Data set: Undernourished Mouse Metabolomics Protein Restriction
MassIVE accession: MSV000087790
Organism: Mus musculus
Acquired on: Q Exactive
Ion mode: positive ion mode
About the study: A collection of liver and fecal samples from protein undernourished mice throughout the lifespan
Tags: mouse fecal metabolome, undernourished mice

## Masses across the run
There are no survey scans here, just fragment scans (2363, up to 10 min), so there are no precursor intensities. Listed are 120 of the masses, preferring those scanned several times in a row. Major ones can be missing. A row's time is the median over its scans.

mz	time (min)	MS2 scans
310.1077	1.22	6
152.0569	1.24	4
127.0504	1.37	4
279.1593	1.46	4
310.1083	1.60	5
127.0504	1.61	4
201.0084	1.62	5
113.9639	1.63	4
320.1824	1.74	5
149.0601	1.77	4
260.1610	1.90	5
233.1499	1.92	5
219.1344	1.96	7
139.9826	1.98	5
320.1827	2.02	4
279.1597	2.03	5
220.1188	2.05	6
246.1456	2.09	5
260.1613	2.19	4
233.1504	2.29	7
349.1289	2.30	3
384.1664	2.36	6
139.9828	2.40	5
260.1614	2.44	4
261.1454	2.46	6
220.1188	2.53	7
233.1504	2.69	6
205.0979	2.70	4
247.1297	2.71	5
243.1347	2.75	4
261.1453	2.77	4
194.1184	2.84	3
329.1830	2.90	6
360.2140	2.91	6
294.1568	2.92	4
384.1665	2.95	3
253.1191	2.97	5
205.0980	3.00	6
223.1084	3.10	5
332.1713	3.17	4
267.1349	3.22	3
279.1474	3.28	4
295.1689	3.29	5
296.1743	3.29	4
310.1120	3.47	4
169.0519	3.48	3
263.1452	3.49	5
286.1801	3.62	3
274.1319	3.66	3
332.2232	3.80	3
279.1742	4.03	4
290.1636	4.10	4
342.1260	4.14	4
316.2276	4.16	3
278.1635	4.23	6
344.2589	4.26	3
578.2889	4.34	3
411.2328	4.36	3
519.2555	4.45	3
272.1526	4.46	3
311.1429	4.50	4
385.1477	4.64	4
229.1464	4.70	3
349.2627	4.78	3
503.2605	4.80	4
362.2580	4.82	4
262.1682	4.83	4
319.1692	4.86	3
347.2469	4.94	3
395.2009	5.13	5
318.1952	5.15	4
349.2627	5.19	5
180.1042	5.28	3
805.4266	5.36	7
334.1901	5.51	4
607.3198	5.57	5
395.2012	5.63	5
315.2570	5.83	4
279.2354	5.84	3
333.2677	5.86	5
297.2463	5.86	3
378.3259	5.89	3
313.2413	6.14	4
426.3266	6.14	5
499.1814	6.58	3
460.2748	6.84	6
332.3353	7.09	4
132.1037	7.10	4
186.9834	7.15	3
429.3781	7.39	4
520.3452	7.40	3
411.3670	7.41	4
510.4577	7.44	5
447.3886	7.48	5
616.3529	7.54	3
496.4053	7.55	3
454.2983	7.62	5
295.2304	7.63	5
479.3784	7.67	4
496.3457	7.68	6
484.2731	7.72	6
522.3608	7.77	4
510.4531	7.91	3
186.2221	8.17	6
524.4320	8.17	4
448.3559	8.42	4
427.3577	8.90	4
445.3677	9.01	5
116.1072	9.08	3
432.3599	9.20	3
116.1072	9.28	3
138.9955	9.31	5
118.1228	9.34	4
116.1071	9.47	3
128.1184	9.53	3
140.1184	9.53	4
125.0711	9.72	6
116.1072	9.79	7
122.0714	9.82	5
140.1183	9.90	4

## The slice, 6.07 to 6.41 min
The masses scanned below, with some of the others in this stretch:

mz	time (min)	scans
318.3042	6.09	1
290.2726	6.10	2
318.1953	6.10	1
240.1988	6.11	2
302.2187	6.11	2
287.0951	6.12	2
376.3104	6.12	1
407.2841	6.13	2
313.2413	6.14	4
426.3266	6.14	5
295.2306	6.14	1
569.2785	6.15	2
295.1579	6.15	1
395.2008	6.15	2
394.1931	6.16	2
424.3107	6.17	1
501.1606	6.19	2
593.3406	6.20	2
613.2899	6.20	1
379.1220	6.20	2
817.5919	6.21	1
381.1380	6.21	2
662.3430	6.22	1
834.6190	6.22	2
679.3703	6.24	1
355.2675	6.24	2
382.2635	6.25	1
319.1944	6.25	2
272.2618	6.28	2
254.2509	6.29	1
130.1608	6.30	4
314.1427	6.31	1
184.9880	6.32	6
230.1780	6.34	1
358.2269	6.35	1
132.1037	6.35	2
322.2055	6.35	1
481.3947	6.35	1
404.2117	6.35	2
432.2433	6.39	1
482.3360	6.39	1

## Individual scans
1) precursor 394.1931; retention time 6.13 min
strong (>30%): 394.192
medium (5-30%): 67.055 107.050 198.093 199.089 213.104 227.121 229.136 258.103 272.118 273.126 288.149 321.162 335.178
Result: Low-mass fragments fit 107.050 C7H7O+, 67.055 C5H7+.

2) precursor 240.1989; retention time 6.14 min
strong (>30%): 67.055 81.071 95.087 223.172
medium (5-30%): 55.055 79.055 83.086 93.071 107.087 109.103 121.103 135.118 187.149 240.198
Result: Losses from the precursor: NH3 to 223.172. Low-mass fragments fit 135.118 C10H15+, 109.103 C8H13+, 107.087 C8H11+, 95.087 C7H11+, 93.071 C7H9+.

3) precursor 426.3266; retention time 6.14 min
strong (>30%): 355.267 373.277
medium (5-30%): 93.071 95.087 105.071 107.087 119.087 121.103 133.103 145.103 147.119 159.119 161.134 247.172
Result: Low-mass fragments fit 121.103 C9H13+, 107.087 C8H11+, 105.071 C8H9+, 95.087 C7H11+, 93.071 C7H9+.

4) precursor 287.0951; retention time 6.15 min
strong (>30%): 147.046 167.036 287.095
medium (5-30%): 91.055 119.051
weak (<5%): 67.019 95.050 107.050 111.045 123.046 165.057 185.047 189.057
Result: Formula candidates: C16H16ClN2O+, score 0.85. Top candidate: [M+H]+ of C16H15ClN2O. Assuming C16H16ClN2O+: assigned ions: 167.036 C8H8ClN2+, 119.051 C8H7O+.

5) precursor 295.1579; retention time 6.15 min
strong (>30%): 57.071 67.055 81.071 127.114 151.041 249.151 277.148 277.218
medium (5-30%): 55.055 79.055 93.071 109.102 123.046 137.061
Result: Likely formula C16H22O5 ([M+H]+, ion C16H23O5+). (p = 0.95).
Ranked candidates for C16H22O5 [M+H]+:
0.47 Cytosporone A, CCCCCCCC(=O)c1c(O)cc(O)cc1CC(=O)O
0.53 something else

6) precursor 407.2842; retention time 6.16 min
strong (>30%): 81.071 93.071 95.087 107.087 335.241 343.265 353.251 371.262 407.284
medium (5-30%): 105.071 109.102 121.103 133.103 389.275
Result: Losses from the precursor: H2O to 389.275, 2 H2O to 371.262, 3 H2O to 353.251, CH2O2 + H2O to 343.265. Low-mass fragments fit 107.087 C8H11+, 105.071 C8H9+, 95.087 C7H11+, 93.071 C7H9+, 81.071 C6H9+.

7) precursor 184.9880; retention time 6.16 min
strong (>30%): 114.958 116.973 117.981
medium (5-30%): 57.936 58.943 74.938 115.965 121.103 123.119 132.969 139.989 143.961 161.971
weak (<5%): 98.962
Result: Reads as inorganic or metal-containing ion. (p = 0.80)

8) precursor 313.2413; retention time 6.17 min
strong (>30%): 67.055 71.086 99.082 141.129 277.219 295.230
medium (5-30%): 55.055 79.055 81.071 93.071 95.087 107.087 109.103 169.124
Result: Losses from the precursor: H2O to 295.230, 2 H2O to 277.219. Low-mass fragments fit 99.082 C6H11O+, 93.071 C7H9+, 81.071 C6H9+, 71.086 C5H11+, 67.055 C5H7+.

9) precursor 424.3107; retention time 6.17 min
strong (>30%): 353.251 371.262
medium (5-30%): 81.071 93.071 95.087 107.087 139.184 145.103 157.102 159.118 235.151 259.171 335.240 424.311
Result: Ion formula C24H42NO5+; adduct and structure open. A better scan would help confirm this. Much of the strong signal is not assigned to this ion.

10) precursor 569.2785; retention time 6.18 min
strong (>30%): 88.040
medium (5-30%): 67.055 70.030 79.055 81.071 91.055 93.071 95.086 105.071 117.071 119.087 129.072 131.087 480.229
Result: Peaks explained: 131.087 C10H11+, 117.071 C9H9+, 88.040 C3H6NO2+, 79.055 C6H7+. Likely formula C28H44N2O6S2 ([M+H]+, ion C28H45N2O6S2+). (p = 0.78)

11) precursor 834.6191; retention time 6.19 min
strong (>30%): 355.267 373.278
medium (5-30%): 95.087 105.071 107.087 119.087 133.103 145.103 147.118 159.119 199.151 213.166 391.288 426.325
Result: Low-mass fragments fit 107.087 C8H11+, 105.071 C8H9+, 95.087 C7H11+.

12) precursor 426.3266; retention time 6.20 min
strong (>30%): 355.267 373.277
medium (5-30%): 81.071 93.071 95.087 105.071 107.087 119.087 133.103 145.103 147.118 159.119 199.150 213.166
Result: Low-mass fragments fit 107.087 C8H11+, 105.071 C8H9+, 95.087 C7H11+, 93.071 C7H9+, 81.071 C6H9+.

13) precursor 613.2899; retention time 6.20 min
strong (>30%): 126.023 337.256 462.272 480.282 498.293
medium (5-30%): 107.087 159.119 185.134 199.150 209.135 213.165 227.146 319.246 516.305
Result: Assigned product ions: 498.293 C23H48NO6S2+, 209.135 C13H21S+, 126.023 C2H8NO3S+. Tentatively 3-Sulfocholyltaurine, CC(CCC(=O)NCCS(=O)(=O)O)C1CCC2C3C(O)CC4CC(OS(=O)(=O)O)CCC4(C)C3CC(O)C12C or a related isomer (C26H45NO10S2, [M+NH4]+). (p = 0.52). Class: Steroids and steroid derivatives.
Ranked candidates for C26H45NO10S2 [M+NH4]+:
0.26 3-Sulfocholyltaurine, CC(CCC(=O)NCCS(=O)(=O)O)C1CCC2C3C(O)CC4CC(OS(=O)(=O)O)CCC4(C)C3CC(O)C12C
0.16 CC(CCC(=O)NCCS(=O)(=O)O)C1CCC2C3C(OS(=O)(=O)O)CC4CC(O)CCC4(C)C3CC(O)C12C
0.58 something else

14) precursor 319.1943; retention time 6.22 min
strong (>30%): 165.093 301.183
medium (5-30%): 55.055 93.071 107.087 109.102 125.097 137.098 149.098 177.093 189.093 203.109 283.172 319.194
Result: Losses from the precursor: H2O to 301.183, 2 H2O to 283.172. Low-mass fragments fit 125.097 C8H13O+, 109.102 C8H13+, 107.087 C8H11+, 93.071 C7H9+, 55.055 C4H7+.

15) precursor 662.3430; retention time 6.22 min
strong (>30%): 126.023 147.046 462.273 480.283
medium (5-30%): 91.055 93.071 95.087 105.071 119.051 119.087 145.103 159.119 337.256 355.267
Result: Likely formula C35H51NO9S ([M+H]+, ion C35H52NO9S+). (p = 0.87) Class: Steroids and steroid derivatives.

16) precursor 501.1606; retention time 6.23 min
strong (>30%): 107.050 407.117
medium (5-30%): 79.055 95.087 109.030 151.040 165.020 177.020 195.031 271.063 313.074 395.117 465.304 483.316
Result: Assigned product ions: 271.063 C15H11O5+, 151.040 C8H7O3+, 109.030 C6H5O2+, 107.050 C7H7O+. Likely formula C29H24O8 ([M+H]+, ion C29H25O8+). Much of the strong signal is not assigned to this ion.

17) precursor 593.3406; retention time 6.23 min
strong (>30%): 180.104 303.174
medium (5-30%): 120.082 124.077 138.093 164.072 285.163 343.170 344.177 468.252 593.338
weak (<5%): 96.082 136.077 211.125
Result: Ion formula C33H45N4O6+; adduct and structure open. Much of the strong signal is not assigned to this ion.

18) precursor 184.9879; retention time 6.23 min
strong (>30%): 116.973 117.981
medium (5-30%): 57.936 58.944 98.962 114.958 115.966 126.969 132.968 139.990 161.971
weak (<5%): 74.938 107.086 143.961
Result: Reads as inorganic or metal-containing ion. (p = 0.80)

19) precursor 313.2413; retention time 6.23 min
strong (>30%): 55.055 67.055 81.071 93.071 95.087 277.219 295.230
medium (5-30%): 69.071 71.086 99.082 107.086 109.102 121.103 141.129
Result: Peaks explained: 107.086 C8H11+, 95.087 C7H11+, 93.071 C7H9+, 81.071 C6H9+, 67.055 C5H7+, 55.055 C4H7+. Ion formula C18H33O4+; adduct and structure open. (p = 1.00)

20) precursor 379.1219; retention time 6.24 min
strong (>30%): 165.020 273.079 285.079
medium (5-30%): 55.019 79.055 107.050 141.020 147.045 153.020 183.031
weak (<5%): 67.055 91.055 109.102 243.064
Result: Tentative composition C22H19O6+. A better scan would help confirm this. Much of the strong signal is not assigned to this ion.

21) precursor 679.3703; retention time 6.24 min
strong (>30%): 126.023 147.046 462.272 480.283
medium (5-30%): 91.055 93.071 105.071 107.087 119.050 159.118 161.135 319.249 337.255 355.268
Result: Appears at about the same time as scan 15, and the two masses fit one molecule, C35H51NO9S, as [M+H]+ there and [M+NH4]+ here. From this scan alone: Low-mass fragments fit 107.087 C8H11+, 105.071 C8H9+, 93.071 C7H9+, 91.055 C7H7+.

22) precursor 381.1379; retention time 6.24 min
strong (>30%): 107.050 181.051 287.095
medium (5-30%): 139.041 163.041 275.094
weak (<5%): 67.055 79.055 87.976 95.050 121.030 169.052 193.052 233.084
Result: Formula candidates: C22H22ClN2O2+, score 0.45. Low-mass fragments fit 107.050 C7H7O+.

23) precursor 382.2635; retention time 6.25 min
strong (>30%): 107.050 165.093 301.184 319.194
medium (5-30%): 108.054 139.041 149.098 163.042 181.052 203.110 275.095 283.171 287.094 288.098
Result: Low-mass fragments fit 107.050 C7H7O+.

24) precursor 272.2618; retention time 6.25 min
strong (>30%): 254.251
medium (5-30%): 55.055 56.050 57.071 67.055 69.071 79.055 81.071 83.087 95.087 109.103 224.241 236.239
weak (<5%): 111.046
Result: Losses from the precursor: H2O to 254.251. Low-mass fragments fit 69.071 C5H9+, 67.055 C5H7+, 57.071 C4H9+, 56.050 C3H6N+, 55.055 C4H7+.

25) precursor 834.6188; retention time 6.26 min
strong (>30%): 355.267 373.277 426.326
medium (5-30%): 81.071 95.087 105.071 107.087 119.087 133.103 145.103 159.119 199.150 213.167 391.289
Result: Tentatively cholic acid, CC(CCC(=O)O)C1CCC2C3C(O)CC4CC(O)CCC4(C)C3CC(O)C12C (C24H40O5, [2M+NH4]+). (p = 0.52) Class: Steroids and steroid derivatives. This ion alone may not settle the call.

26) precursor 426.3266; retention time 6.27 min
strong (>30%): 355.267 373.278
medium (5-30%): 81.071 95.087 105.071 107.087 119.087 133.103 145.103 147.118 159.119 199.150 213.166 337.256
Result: Low-mass fragments fit 107.087 C8H11+, 105.071 C8H9+, 95.087 C7H11+, 81.071 C6H9+.

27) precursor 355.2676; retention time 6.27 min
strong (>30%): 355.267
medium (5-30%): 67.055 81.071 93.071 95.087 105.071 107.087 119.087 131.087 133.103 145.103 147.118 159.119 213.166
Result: Formula candidates: C21H39O2S+, score 0.35. Low-mass fragments fit 107.087 C8H11+, 105.071 C8H9+, 95.087 C7H11+, 93.071 C7H9+, 81.071 C6H9+.

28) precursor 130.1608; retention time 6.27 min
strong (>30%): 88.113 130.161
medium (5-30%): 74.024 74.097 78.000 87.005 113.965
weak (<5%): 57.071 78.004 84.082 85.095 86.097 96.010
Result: Losses from the precursor: C3H6 to 88.113, C4H8 to 74.097. Low-mass fragments fit 88.113 C5H14N+, 86.097 C5H12N+, 74.097 C4H12N+, 57.071 C4H9+.

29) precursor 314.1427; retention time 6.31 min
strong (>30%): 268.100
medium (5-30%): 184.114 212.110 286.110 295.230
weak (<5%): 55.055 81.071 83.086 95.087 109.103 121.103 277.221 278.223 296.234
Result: Formula candidates: C15H24NO4S+, score 0.59. Top candidate: [M+H]+ of C15H23NO4S. Assuming C15H24NO4S+: peaks explained: 286.110 C13H20NO4S+, 268.100 C13H18NO3S+, 212.110 C11H18NOS+, 184.114 C10H18NS+. Losses from the precursor: C2H4 to 286.110, C2H6O to 268.100.

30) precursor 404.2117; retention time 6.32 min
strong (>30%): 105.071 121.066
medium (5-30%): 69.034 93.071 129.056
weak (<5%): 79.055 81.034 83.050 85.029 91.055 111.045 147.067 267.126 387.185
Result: Prazobind, C23H27N5O3, [M+H-H2O]+, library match (level 2). SMILES COc1cc2nc(N3CCN(C(=O)C4=CC5C=CC4CC5)CC3)nc(N)c2cc1OC

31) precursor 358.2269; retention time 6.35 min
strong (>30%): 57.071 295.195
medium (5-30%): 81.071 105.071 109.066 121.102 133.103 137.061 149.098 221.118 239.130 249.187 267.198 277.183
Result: Low-mass fragments fit 121.102 C9H13+, 109.066 C7H9O+, 81.071 C6H9+, 57.071 C4H9+.

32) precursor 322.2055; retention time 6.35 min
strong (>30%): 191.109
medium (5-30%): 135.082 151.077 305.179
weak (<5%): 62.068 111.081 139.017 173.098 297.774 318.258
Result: Formula candidates: C15H32NO4S+, score 0.56. Losses from the precursor: NH3 to 305.179.

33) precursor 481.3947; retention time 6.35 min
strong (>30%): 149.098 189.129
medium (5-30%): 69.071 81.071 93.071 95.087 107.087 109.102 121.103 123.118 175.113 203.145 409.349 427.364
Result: Losses from the precursor: 3 H2O to 427.364. Low-mass fragments fit 109.102 C8H13+, 95.087 C7H11+, 93.071 C7H9+, 81.071 C6H9+, 69.071 C5H9+.

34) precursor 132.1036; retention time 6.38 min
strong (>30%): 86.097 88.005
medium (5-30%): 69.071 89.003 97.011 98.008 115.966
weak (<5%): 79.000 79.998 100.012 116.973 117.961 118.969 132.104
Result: Losses from the precursor: CH2O2 to 86.097. Low-mass fragments fit 86.097 C5H12N+, 69.071 C5H9+.

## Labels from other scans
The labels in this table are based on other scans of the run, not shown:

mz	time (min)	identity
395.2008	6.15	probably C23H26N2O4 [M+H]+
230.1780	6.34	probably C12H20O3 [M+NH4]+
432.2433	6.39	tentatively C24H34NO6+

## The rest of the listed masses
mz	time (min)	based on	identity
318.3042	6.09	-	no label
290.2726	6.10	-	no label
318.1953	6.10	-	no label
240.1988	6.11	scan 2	no label
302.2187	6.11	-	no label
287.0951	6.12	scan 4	no label
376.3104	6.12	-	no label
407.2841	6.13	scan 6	no label
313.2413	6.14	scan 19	C18H33O4+
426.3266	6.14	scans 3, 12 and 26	no label
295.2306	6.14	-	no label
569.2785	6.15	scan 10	probably C28H44N2O6S2 [M+H]+
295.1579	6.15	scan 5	probably C16H22O5 [M+H]+
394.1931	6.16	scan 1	no label
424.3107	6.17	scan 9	probably C24H42NO5+ (the spectrum may be mixed)
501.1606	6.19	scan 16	probably C29H24O8 [M+H]+ (the spectrum may be mixed)
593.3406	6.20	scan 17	probably C33H45N4O6+ (the spectrum may be mixed)
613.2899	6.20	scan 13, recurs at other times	tentatively 3-Sulfocholyltaurine or an isomer, C26H45NO10S2 [M+NH4]+ (perhaps background, or a peak's tail)
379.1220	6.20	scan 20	tentatively C22H19O6+ (the spectrum may be mixed)
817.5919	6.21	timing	probably [2M+H]+ of the molecule that gives 834.6190 (tentatively cholic acid)
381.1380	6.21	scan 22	no label
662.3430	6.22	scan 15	probably C35H51NO9S [M+H]+
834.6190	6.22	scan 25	tentatively cholic acid, C24H40O5 [2M+NH4]+
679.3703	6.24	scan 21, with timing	probably [M+NH4]+ of the molecule that gives 662.3430 (C35H51NO9S)
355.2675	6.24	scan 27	no label
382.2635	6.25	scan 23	no label
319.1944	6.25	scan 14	no label
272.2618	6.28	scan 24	no label
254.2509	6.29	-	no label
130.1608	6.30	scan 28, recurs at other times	no label (perhaps background, or a peak's tail)
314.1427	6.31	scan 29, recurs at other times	no label (perhaps background, or a peak's tail)
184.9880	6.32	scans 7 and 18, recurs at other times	probably an inorganic or metal-containing ion (perhaps background, or a peak's tail)
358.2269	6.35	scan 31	no label
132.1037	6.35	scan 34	no label
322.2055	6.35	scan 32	no label
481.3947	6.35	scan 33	no label
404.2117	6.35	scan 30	putatively Prazobind, C23H27N5O3 [M+H-H2O]+
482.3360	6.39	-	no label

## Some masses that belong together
- At 6.22 min, 2 masses probably come from one molecule, C35H51NO9S: 662.3430 [M+H]+ and 679.3703 [M+NH4]+.
- At 6.22 min, 2 masses probably come from one molecule, tentatively cholic acid (C24H40O5): 834.6190 [2M+NH4]+ and 817.5919 [2M+H]+.